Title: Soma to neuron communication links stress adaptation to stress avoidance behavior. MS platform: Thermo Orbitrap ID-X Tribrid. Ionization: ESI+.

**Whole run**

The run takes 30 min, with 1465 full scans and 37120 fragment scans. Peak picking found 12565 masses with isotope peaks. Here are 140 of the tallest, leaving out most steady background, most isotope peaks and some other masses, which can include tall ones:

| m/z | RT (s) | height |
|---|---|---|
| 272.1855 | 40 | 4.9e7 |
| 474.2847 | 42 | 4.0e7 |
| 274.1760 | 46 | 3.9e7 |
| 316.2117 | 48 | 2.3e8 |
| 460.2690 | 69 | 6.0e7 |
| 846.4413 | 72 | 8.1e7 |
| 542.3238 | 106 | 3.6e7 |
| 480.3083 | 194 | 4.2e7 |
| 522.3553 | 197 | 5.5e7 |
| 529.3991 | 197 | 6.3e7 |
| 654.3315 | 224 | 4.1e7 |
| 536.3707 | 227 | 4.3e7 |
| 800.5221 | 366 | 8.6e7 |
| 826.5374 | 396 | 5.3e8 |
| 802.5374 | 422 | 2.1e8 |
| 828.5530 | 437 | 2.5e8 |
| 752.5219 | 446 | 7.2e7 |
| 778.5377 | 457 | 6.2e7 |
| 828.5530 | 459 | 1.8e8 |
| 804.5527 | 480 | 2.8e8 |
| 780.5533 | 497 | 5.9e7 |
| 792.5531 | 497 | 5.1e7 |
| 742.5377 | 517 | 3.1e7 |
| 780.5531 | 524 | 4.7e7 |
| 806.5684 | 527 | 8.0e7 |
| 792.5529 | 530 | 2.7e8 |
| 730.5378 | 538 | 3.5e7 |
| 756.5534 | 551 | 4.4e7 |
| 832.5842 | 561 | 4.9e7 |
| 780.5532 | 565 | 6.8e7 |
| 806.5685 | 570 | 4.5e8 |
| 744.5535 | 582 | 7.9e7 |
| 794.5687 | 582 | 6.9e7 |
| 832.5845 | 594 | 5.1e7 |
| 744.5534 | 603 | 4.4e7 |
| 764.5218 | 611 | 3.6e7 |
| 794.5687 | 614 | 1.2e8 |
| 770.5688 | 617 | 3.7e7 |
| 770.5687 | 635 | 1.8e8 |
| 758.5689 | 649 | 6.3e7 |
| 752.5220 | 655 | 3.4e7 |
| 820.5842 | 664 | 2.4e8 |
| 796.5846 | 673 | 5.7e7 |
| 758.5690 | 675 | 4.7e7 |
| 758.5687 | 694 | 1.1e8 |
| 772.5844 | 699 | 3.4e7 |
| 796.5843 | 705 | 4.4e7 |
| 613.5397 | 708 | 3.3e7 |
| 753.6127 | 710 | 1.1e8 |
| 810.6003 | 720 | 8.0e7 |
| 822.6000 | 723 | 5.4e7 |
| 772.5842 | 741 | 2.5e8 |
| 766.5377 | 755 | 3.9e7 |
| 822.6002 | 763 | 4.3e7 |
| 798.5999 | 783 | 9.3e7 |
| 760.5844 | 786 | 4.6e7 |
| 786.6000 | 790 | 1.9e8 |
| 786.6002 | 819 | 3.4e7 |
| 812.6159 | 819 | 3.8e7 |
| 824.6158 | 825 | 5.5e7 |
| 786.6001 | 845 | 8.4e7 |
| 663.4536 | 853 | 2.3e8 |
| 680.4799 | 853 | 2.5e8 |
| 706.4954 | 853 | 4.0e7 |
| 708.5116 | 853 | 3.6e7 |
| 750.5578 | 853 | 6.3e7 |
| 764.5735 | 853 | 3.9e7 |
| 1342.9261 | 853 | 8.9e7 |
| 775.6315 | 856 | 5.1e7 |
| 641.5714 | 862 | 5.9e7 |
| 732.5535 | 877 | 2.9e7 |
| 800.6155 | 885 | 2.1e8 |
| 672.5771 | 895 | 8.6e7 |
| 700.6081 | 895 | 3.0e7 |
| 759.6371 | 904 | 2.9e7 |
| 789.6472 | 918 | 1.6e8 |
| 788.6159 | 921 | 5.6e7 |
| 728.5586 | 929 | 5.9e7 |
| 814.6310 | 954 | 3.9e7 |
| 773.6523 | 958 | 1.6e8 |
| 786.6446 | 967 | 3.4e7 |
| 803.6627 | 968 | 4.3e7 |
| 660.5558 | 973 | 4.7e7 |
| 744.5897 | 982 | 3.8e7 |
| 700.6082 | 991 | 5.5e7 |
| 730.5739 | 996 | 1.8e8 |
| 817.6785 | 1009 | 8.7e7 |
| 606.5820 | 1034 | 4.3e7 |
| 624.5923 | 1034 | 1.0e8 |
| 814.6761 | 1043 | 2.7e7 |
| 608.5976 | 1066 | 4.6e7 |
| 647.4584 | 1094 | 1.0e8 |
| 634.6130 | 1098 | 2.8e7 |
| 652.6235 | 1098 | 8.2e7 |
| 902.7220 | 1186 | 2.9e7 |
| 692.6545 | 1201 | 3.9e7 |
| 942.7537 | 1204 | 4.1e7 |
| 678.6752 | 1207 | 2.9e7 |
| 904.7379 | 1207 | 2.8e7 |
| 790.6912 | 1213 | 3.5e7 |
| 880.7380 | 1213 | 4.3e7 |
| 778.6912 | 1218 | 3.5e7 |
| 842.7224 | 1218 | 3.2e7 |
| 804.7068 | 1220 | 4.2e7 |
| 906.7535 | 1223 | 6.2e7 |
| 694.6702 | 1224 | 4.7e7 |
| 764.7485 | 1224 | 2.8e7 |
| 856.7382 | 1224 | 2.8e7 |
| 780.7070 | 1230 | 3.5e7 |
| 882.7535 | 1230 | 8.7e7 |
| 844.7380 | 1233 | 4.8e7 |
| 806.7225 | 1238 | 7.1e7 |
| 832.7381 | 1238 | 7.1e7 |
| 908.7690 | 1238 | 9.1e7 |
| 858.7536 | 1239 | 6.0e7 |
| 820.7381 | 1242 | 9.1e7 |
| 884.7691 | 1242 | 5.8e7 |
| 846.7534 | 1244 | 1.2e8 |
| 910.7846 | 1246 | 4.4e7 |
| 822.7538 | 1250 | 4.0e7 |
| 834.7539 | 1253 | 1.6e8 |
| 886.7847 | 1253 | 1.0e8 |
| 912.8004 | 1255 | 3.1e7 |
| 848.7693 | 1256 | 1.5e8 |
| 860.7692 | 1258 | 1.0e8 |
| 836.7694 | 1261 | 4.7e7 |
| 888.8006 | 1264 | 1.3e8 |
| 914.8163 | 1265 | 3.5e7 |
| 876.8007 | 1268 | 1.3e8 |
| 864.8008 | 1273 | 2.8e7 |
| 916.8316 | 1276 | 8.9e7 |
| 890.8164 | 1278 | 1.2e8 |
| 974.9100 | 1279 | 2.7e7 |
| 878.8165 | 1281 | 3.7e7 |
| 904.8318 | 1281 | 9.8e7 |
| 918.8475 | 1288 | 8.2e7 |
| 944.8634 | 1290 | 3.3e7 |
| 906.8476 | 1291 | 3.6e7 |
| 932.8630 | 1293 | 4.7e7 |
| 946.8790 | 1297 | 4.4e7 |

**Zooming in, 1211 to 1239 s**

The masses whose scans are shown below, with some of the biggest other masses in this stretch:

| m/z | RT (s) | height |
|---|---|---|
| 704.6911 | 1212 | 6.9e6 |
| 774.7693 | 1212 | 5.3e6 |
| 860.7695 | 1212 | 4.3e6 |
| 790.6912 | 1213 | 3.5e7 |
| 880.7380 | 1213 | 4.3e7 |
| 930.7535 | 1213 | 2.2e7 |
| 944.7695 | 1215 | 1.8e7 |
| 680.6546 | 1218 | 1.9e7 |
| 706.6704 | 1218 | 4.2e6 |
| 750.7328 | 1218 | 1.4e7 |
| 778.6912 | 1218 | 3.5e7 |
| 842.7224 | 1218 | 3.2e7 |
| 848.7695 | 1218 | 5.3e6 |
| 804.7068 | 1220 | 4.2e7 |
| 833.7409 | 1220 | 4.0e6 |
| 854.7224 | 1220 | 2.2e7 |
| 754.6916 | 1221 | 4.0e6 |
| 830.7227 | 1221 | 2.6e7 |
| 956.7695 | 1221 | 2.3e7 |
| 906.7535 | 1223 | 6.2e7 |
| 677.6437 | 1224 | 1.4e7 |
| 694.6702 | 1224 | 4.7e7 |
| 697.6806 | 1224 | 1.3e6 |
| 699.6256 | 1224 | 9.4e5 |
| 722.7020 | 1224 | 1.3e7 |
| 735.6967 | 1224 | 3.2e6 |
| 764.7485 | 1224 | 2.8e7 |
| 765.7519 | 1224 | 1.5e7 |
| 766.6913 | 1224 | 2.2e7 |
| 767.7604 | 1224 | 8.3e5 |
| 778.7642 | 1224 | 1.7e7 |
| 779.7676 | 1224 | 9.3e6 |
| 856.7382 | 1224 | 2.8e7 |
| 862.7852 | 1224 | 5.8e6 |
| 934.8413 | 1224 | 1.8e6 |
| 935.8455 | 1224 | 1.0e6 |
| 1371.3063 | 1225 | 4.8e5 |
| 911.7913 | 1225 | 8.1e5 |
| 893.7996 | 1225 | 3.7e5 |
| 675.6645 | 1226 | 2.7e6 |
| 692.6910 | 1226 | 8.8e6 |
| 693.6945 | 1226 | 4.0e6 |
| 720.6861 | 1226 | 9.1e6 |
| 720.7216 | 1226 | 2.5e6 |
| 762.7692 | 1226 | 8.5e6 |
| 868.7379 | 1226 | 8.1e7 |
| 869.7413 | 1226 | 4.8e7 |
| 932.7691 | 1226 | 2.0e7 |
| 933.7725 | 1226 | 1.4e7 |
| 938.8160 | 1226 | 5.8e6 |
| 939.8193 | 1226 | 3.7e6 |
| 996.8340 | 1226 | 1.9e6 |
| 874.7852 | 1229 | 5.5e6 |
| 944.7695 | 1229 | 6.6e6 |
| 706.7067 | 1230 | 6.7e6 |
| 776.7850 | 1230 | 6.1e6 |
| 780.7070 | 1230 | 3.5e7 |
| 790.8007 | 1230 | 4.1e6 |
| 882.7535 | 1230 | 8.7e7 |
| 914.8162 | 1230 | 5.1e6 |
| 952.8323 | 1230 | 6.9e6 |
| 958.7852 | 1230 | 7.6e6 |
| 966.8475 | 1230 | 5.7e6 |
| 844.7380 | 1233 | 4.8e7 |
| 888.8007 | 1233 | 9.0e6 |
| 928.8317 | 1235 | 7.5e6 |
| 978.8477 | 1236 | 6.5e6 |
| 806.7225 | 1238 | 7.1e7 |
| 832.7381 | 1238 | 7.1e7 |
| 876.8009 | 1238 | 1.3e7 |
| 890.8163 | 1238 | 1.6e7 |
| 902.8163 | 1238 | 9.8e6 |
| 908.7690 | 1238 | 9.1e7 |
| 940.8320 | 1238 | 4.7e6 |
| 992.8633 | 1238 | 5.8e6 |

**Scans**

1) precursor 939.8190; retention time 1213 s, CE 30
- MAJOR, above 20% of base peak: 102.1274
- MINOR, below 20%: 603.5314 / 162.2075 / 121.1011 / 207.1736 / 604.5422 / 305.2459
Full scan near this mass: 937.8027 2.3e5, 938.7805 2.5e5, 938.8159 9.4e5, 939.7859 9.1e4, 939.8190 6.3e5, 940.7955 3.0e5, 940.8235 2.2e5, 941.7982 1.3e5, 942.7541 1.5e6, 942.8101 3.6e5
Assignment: Tentative composition C60H108NO6+. The selected precursor is its M+1 isotope peak.

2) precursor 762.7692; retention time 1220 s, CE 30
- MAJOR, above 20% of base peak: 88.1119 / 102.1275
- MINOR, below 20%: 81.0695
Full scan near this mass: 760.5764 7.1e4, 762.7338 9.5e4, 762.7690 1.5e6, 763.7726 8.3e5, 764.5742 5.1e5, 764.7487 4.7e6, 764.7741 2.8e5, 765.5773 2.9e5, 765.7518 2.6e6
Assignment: A weak lead: Cer 50:1;O2, C50H99NO3, [M+H]+.
Fragment ions: m/z 102.1275 C6H16N+ | m/z 88.1119 C5H14N+

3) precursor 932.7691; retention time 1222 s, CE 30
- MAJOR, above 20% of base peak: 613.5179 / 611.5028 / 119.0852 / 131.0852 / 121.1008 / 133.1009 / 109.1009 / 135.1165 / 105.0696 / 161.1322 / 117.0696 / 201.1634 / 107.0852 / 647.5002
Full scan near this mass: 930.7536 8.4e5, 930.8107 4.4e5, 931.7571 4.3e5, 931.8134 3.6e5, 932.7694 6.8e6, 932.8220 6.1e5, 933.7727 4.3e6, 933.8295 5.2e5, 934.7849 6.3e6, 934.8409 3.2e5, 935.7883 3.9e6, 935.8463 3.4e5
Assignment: Lipid: TG 57:9 (C60H98O6, [M+NH4]+).
Fragment ions: m/z 647.5002 C43H67O4+ | m/z 613.5179 C40H69O4+ | m/z 611.5028 C40H67O4+ | m/z 201.1634 C15H21+ | m/z 161.1322 C12H17+ | m/z 135.1165 C10H15+ | m/z 133.1009 C10H13+ | m/z 131.0852 C10H11+ | m/z 121.1008 C9H13+ | m/z 119.0852 C9H11+ | m/z 117.0696 C9H9+ | m/z 109.1009 C8H13+ | m/z 107.0852 C8H11+ | m/z 105.0696 C8H9+

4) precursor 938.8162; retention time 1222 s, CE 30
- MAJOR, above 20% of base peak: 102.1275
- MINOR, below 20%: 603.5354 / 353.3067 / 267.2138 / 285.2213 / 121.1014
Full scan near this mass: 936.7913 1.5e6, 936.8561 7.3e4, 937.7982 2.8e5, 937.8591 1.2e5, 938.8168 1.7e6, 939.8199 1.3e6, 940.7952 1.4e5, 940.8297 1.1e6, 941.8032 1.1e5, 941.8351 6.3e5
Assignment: Tentative composition C60H108NO6+.
Fragment ions: m/z 603.5354 C42H69NO+• | m/z 353.3067 C25H39N+• | m/z 285.2213 C20H29O+ | m/z 121.1014 C9H13+

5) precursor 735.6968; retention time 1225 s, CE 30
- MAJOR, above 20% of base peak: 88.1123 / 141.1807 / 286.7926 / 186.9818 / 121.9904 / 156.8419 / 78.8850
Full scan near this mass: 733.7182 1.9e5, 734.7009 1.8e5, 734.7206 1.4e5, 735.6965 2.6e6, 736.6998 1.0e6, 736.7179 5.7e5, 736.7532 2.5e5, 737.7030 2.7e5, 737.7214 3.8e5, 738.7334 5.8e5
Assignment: Composition C46H91N2O4+; not identified further. This ion alone may not settle the call. Much of the strong signal is not assigned to this ion.

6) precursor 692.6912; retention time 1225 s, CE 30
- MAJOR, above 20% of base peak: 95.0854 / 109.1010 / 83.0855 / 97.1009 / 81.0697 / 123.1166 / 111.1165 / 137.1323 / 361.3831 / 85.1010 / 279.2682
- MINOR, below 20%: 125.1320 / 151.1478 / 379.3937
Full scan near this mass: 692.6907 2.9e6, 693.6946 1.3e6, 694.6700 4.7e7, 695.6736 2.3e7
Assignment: Tentative composition C45H90NO3+.
Fragment ions: m/z 379.3937 C26H51O+ | m/z 361.3831 C26H49+ | m/z 279.2682 C19H35O+ | m/z 151.1478 C11H19+ | m/z 137.1323 C10H17+ | m/z 125.1320 C9H17+ | m/z 123.1166 C9H15+ | m/z 111.1165 C8H15+ | m/z 109.1010 C8H13+ | m/z 97.1009 C7H13+ | m/z 95.0854 C7H11+ | m/z 85.1010 C6H13+ | m/z 83.0855 C6H11+ | m/z 81.0697 C6H9+

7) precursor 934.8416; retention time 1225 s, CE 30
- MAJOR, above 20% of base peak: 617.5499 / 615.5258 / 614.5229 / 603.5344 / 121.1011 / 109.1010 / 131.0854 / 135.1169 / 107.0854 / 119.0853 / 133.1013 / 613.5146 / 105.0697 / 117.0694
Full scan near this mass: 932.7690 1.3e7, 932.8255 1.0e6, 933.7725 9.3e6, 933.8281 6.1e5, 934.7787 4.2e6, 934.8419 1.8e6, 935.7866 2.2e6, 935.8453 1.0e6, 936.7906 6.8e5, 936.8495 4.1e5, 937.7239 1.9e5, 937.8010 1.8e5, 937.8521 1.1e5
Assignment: By mass alone: 135.1169 C10H15+, 133.1013 C10H13+, 131.0854 C10H11+, 121.1011 C9H13+, 119.0853 C9H11+, 117.0694 C9H9+, 109.1010 C8H13+, 107.0854 C8H11+, 105.0697 C8H9+. The spectrum may be mixed.

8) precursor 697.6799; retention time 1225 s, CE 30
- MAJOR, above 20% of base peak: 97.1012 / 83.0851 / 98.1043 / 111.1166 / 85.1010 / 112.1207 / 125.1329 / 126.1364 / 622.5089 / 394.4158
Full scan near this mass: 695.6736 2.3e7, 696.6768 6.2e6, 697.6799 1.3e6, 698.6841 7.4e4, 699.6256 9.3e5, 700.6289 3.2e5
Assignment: Tentative composition C43H89N2O4+. This ion alone may not settle the call.
Fragment ions: m/z 125.1329 C9H17+ | m/z 111.1166 C8H15+ | m/z 97.1012 C7H13+ | m/z 85.1010 C6H13+ | m/z 83.0851 C6H11+

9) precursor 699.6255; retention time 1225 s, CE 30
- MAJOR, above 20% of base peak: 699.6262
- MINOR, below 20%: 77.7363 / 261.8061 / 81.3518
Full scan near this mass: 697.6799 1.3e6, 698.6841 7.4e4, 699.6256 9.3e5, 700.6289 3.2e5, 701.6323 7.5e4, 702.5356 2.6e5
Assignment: Tentative composition C44H84NaO4+. This ion alone may not settle the call.

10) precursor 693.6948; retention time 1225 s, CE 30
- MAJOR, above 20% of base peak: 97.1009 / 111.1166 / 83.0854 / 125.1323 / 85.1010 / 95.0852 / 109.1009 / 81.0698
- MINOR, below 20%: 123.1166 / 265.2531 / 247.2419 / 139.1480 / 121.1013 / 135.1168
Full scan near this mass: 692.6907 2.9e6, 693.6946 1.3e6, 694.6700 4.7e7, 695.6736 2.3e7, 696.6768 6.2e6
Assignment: C45H90NO3+; most likely C45H86O3 as [M+NH4]+. No structure assigned. The selected precursor is its M+1 isotope peak.

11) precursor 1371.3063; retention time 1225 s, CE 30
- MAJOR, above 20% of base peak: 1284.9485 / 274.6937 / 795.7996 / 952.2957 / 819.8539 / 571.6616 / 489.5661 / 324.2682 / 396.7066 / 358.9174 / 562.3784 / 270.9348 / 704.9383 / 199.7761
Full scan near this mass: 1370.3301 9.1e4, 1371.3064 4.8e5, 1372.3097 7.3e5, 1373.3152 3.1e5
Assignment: Tentative composition C88H172NO8+. This ion alone may not settle the call. Much of the strong signal is not assigned to this ion.

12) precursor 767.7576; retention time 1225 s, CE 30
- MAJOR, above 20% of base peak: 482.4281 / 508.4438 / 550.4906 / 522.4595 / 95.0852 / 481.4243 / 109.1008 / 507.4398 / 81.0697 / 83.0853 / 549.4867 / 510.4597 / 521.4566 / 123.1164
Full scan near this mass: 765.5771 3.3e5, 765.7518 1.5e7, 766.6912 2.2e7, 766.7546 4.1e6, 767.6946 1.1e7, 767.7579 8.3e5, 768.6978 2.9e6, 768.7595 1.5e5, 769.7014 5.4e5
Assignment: Tentative composition C48H99N2O4+. This ion alone may not settle the call. Much of the strong signal is not assigned to this ion. The spectrum may be mixed.

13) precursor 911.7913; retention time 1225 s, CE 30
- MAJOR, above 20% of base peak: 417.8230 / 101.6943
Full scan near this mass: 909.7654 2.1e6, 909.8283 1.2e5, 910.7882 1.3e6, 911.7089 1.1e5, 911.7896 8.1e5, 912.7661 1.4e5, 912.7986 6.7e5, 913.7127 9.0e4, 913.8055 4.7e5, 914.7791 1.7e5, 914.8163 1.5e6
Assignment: Tentative composition C58H104NO6+. The selected precursor is its M+1 isotope peak.

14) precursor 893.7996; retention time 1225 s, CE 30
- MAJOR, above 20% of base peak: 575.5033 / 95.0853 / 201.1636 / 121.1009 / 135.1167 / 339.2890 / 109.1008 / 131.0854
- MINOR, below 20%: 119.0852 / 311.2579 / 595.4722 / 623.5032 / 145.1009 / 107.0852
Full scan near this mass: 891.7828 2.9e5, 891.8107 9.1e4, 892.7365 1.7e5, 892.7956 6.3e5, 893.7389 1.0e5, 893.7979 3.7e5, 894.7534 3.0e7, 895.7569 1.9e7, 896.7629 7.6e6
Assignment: [M+NH4]+ of C55H102O7; a weak lead is CCCCCC=CCC=CCCCCCCCC(=O)OC(CO)COC(=O)CCCCCC(CCCCCCCCCCC)OC(=O)CCCCCCCCCCCCCCC or something close to it. The selected precursor is its M+1 isotope peak.

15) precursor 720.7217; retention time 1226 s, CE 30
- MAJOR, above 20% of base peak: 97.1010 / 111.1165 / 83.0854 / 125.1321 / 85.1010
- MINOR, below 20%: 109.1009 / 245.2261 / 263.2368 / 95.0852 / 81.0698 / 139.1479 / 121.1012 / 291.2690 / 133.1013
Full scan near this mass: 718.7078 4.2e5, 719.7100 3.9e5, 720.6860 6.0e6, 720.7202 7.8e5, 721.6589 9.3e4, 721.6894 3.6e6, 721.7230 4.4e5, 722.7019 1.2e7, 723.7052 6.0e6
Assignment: Probably Cer 47:0;O3, C47H95NO4, as [M+H-H2O]+. A better scan would help confirm this. The spectrum may be mixed.
Fragment ions: m/z 263.2368 C18H31O+ | m/z 245.2261 C18H29+ | m/z 139.1479 C10H19+ | m/z 133.1013 C10H13+ | m/z 125.1321 C9H17+ | m/z 121.1012 C9H13+ | m/z 111.1165 C8H15+ | m/z 109.1009 C8H13+ | m/z 97.1010 C7H13+ | m/z 95.0852 C7H11+ | m/z 85.1010 C6H13+ | m/z 83.0854 C6H11+ | m/z 81.0698 C6H9+

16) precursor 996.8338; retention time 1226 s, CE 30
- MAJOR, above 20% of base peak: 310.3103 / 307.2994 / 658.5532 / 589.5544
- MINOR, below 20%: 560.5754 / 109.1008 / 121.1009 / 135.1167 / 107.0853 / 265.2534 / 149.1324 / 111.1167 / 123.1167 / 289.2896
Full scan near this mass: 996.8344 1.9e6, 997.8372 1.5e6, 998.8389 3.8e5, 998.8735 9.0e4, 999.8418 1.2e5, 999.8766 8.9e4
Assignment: [M+H]+ of C59H114NO8P; a weak lead is CCCCCCC=CCCCCCCCC(=O)OC(COCCCCCCCCCCC=CCCCCCCCC)COP(=O)(O)OCCNC(=O)CCCCCCCCCCCCCCCCC or something close to it. Class: Glycerophospholipids.
Fragment ions: m/z 658.5532 C38H77NO5P+ | m/z 589.5544 C39H73O3+ | m/z 560.5754 C38H74NO+ | m/z 310.3103 C20H40NO+ | m/z 307.2994 C21H39O+ | m/z 149.1324 C11H17+ | m/z 135.1167 C10H15+ | m/z 123.1167 C9H15+ | m/z 121.1009 C9H13+ | m/z 111.1167 C8H15+ | m/z 109.1008 C8H13+ | m/z 107.0853 C8H11+

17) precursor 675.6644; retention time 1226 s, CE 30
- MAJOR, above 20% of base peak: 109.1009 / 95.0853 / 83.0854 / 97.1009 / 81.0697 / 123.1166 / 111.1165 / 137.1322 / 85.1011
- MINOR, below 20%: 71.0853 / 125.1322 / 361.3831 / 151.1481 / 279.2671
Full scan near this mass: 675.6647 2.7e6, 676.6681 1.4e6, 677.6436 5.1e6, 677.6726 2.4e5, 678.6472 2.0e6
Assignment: Tentative composition C45H87O3+. This ion alone may not settle the call.
Fragment ions: m/z 361.3831 C26H49+ | m/z 279.2671 C19H35O+ | m/z 151.1481 C11H19+ | m/z 137.1322 C10H17+ | m/z 125.1322 C9H17+ | m/z 123.1166 C9H15+ | m/z 111.1165 C8H15+ | m/z 109.1009 C8H13+ | m/z 97.1009 C7H13+ | m/z 95.0853 C7H11+ | m/z 85.1011 C6H13+ | m/z 83.0854 C6H11+ | m/z 81.0697 C6H9+ | m/z 71.0853 C5H11+

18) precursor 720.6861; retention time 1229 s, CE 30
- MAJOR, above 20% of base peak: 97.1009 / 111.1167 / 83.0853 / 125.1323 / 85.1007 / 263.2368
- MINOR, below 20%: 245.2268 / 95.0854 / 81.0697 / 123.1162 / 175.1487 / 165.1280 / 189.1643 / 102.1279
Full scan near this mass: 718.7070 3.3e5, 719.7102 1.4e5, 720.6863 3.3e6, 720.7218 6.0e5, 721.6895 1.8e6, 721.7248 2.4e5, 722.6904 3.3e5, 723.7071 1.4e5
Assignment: Composition C46H90NO4+; not identified further.
Fragment ions: m/z 263.2368 C18H31O+ | m/z 245.2268 C18H29+ | m/z 189.1643 C14H21+ | m/z 175.1487 C13H19+ | m/z 165.1280 C11H17O+ | m/z 125.1323 C9H17+ | m/z 123.1162 C9H15+ | m/z 111.1167 C8H15+ | m/z 97.1009 C7H13+ | m/z 95.0854 C7H11+ | m/z 85.1007 C6H13+ | m/z 83.0853 C6H11+ | m/z 81.0697 C6H9+

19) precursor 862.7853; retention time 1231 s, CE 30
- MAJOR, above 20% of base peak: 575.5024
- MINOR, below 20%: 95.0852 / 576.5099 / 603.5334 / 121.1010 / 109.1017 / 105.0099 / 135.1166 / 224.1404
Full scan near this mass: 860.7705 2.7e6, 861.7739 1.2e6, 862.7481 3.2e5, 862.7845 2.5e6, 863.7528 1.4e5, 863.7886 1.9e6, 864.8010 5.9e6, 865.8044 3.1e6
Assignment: Tentative composition C54H104NO6+.
Fragment ions: m/z 603.5334 C39H71O4+ | m/z 575.5024 C37H67O4+ | m/z 135.1166 C10H15+ | m/z 121.1010 C9H13+ | m/z 109.1017 C8H13+ | m/z 95.0852 C7H11+

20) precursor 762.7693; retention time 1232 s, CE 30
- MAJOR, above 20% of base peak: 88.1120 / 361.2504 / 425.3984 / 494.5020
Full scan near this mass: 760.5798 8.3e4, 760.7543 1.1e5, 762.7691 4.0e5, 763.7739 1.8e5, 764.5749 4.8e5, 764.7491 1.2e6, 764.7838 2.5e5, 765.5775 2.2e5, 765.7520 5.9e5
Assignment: A weak lead: Cer 50:0;O3, C50H101NO4, [M+H-H2O]+.
Fragment ions: m/z 425.3984 C27H53O3+ | m/z 88.1120 C5H14N+

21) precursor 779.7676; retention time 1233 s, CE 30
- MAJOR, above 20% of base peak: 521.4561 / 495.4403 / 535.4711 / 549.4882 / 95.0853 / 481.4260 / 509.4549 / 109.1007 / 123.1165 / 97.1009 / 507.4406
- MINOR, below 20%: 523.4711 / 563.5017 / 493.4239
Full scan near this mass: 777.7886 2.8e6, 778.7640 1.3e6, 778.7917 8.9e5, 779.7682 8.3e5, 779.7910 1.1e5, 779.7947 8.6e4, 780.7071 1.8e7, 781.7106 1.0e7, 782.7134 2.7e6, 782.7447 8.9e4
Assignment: Tentative composition C50H100NO4+. The selected precursor is its M+1 isotope peak.

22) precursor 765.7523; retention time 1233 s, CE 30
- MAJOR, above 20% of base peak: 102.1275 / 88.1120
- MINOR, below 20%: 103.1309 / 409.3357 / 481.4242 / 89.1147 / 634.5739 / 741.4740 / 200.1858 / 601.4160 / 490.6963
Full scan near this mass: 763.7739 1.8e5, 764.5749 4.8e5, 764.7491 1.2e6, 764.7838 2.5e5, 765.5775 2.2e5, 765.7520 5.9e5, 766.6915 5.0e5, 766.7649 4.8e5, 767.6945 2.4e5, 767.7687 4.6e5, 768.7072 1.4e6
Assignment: By mass alone: 102.1275 C6H16N+, 88.1120 C5H14N+.

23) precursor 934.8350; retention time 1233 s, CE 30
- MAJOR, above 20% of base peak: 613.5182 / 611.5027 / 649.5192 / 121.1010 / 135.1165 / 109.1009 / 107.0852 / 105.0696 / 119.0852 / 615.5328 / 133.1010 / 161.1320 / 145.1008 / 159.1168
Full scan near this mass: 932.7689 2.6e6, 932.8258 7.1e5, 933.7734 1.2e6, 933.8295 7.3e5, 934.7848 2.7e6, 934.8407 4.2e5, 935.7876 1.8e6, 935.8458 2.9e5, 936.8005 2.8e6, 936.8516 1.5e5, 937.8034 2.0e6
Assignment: By mass alone: 161.1320 C12H17+, 159.1168 C12H15+, 145.1008 C11H13+, 135.1165 C10H15+, 133.1010 C10H13+, 121.1010 C9H13+, 119.0852 C9H11+, 109.1009 C8H13+, 107.0852 C8H11+, 105.0696 C8H9+. The spectrum may be mixed.

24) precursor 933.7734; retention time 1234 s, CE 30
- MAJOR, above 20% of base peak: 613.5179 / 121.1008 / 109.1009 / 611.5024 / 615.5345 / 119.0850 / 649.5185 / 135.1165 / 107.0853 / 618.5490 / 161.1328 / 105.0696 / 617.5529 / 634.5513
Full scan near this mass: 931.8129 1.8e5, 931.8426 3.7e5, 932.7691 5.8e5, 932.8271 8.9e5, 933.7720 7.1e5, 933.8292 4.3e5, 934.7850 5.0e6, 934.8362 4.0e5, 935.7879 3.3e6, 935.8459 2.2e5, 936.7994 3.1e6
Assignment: Tentative composition C60H102NO6+. The selected precursor is its M+1 isotope peak.

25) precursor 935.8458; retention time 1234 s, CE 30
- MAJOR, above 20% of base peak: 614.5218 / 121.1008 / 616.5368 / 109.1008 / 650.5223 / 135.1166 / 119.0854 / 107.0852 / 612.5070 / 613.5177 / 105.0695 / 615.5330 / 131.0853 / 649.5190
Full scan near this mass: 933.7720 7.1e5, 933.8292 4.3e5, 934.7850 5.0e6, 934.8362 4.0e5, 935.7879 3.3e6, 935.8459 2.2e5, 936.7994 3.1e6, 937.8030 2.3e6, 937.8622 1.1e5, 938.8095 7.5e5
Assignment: By mass alone: 135.1166 C10H15+, 131.0853 C10H11+, 121.1008 C9H13+, 119.0854 C9H11+, 109.1008 C8H13+, 107.0852 C8H11+, 105.0695 C8H9+. The spectrum may be mixed.

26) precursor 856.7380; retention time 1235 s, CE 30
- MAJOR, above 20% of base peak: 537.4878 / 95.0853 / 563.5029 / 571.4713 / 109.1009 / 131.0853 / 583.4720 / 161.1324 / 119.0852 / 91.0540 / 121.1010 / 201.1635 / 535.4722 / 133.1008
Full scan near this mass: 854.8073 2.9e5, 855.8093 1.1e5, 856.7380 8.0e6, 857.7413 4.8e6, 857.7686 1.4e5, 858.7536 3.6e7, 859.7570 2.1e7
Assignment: triacylglycerol; TG 51:5; C54H94O6; [M+NH4]+.
Fragment ions: m/z 583.4720 C38H63O4+ | m/z 571.4713 C37H63O4+ | m/z 563.5029 C36H67O4+ | m/z 537.4878 C34H65O4+ | m/z 535.4722 C34H63O4+ | m/z 201.1635 C15H21+ | m/z 161.1324 C12H17+ | m/z 133.1008 C10H13+ | m/z 131.0853 C10H11+ | m/z 121.1010 C9H13+ | m/z 119.0852 C9H11+ | m/z 109.1009 C8H13+ | m/z 95.0853 C7H11+ | m/z 91.0540 C7H7+

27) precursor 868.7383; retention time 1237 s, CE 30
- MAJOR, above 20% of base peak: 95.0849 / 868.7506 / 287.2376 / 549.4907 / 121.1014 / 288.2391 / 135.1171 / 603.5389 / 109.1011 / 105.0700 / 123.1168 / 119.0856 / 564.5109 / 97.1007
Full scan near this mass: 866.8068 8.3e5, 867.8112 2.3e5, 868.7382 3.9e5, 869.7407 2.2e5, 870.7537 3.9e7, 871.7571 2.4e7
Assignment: Composition C55H98NO6+; not identified further. Class: Glycerolipids.
Fragment ions: m/z 549.4907 C38H63NO+• | m/z 135.1171 C10H15+ | m/z 123.1168 C9H15+ | m/z 121.1014 C9H13+ | m/z 119.0856 C9H11+ | m/z 109.1011 C8H13+ | m/z 105.0700 C8H9+ | m/z 97.1007 C7H13+ | m/z 95.0849 C7H11+

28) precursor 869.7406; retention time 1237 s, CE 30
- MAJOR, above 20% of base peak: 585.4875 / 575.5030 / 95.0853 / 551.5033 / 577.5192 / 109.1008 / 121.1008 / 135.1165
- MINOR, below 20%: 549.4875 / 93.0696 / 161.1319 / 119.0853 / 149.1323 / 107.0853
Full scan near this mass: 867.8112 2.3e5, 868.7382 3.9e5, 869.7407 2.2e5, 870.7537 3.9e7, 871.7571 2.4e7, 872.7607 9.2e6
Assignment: Tentative composition C55H98NO6+.

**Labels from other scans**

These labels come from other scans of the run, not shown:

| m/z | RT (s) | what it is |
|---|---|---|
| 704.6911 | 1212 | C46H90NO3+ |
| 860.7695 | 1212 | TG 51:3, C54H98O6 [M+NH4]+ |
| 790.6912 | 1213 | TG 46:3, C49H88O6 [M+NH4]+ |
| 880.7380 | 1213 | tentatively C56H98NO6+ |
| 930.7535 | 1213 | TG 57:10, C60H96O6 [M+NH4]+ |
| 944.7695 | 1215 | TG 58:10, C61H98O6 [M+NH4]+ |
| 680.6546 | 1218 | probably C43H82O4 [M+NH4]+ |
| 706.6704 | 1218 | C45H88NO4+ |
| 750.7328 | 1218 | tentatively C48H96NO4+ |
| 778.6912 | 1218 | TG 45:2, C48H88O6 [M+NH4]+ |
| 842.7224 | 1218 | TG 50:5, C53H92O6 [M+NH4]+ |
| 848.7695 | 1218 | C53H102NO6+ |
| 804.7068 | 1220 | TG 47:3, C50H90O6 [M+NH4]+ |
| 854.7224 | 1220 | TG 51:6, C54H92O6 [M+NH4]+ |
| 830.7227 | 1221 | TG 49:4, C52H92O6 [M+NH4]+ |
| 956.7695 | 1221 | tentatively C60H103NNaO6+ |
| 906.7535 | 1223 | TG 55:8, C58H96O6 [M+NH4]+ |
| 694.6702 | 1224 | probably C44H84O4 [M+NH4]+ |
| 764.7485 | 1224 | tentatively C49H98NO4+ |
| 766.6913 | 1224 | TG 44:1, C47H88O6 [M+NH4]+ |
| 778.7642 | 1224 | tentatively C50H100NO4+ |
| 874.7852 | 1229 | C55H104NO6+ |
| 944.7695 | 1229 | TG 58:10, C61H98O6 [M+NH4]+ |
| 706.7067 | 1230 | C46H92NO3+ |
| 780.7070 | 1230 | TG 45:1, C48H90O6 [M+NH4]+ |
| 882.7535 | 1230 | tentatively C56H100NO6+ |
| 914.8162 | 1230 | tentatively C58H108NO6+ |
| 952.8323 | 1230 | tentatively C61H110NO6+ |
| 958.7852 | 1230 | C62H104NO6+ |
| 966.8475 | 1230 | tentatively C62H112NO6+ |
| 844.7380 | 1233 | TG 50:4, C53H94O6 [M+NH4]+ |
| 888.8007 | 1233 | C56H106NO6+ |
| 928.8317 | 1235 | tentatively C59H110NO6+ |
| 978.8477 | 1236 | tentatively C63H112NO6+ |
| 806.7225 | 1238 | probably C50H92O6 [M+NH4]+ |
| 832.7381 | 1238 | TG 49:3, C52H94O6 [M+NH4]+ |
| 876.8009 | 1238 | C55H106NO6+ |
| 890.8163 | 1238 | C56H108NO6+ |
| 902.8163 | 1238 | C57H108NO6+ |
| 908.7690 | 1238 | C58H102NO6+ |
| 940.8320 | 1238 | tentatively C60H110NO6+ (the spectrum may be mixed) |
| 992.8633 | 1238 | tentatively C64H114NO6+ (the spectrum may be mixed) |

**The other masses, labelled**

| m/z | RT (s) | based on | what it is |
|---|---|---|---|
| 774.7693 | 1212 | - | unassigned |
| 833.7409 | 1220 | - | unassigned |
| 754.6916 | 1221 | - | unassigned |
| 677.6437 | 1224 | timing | probably [M+H]+ of the molecule that gives 694.6702 (C44H84O4) |
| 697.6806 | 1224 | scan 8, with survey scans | probably an isotope peak of 694.6702, and not the ion that its scan alone suggests |
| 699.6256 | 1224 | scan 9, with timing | probably [M+Na]+ of the molecule that gives 694.6702 (C44H84O4) |
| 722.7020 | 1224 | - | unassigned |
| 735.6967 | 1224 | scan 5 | probably C46H91N2O4+ (the spectrum may be mixed) |
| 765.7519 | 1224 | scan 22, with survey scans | probably an isotope peak of 764.7485 |
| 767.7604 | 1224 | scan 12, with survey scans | probably an isotope peak of 764.7485, and not the ion that its scan alone suggests |
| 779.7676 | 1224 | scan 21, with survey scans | probably an isotope peak of 778.7642 |
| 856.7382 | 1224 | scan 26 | TG 51:5, C54H94O6 [M+NH4]+ |
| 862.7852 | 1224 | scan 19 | tentatively C54H104NO6+ |
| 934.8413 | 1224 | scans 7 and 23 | unassigned |
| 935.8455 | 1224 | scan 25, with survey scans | probably an isotope peak of 934.8413 |
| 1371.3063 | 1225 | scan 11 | tentatively C88H172NO8+ (the spectrum may be mixed) |
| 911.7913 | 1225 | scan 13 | perhaps an isotope peak of C58H104NO6+ |
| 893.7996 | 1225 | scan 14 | perhaps an isotope peak of C55H106NO7+ |
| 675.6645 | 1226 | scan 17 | tentatively C45H87O3+ |
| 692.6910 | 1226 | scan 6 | tentatively C45H90NO3+ |
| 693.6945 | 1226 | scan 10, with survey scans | probably an isotope peak of 692.6910 |
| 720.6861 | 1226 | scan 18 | C46H90NO4+ |
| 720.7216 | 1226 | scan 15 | likely Cer 47:0;O3, C47H95NO4 [M+H-H2O]+ (the spectrum may be mixed) |
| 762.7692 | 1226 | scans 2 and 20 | tentatively Cer 50:1;O2, C50H99NO3 [M+H]+ |
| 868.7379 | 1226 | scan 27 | C55H98NO6+ |
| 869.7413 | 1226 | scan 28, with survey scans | probably an isotope peak of 868.7379 |
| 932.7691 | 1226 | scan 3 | TG 57:9, C60H98O6 [M+NH4]+ |
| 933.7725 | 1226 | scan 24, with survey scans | probably an isotope peak of 932.7691 |
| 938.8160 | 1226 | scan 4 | tentatively C60H108NO6+ |
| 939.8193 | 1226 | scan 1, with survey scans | probably an isotope peak of 938.8160 |
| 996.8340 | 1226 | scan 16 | tentatively CCCCCCC=CCCCCCCCC(=O)OC(COCCCCCCCCCCC=CCCCCCCCC)COP(=O)(O)OCCNC(=O)CCCCCCCCCCCCCCCCC or an isomer, C59H114NO8P [M+H]+ |
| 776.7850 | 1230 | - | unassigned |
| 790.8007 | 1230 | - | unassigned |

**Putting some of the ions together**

- At 1224 s, 3 masses probably come from one molecule, C44H84O4: 694.6702 [M+NH4]+, 677.6437 [M+H]+ and 699.6256 [M+Na]+.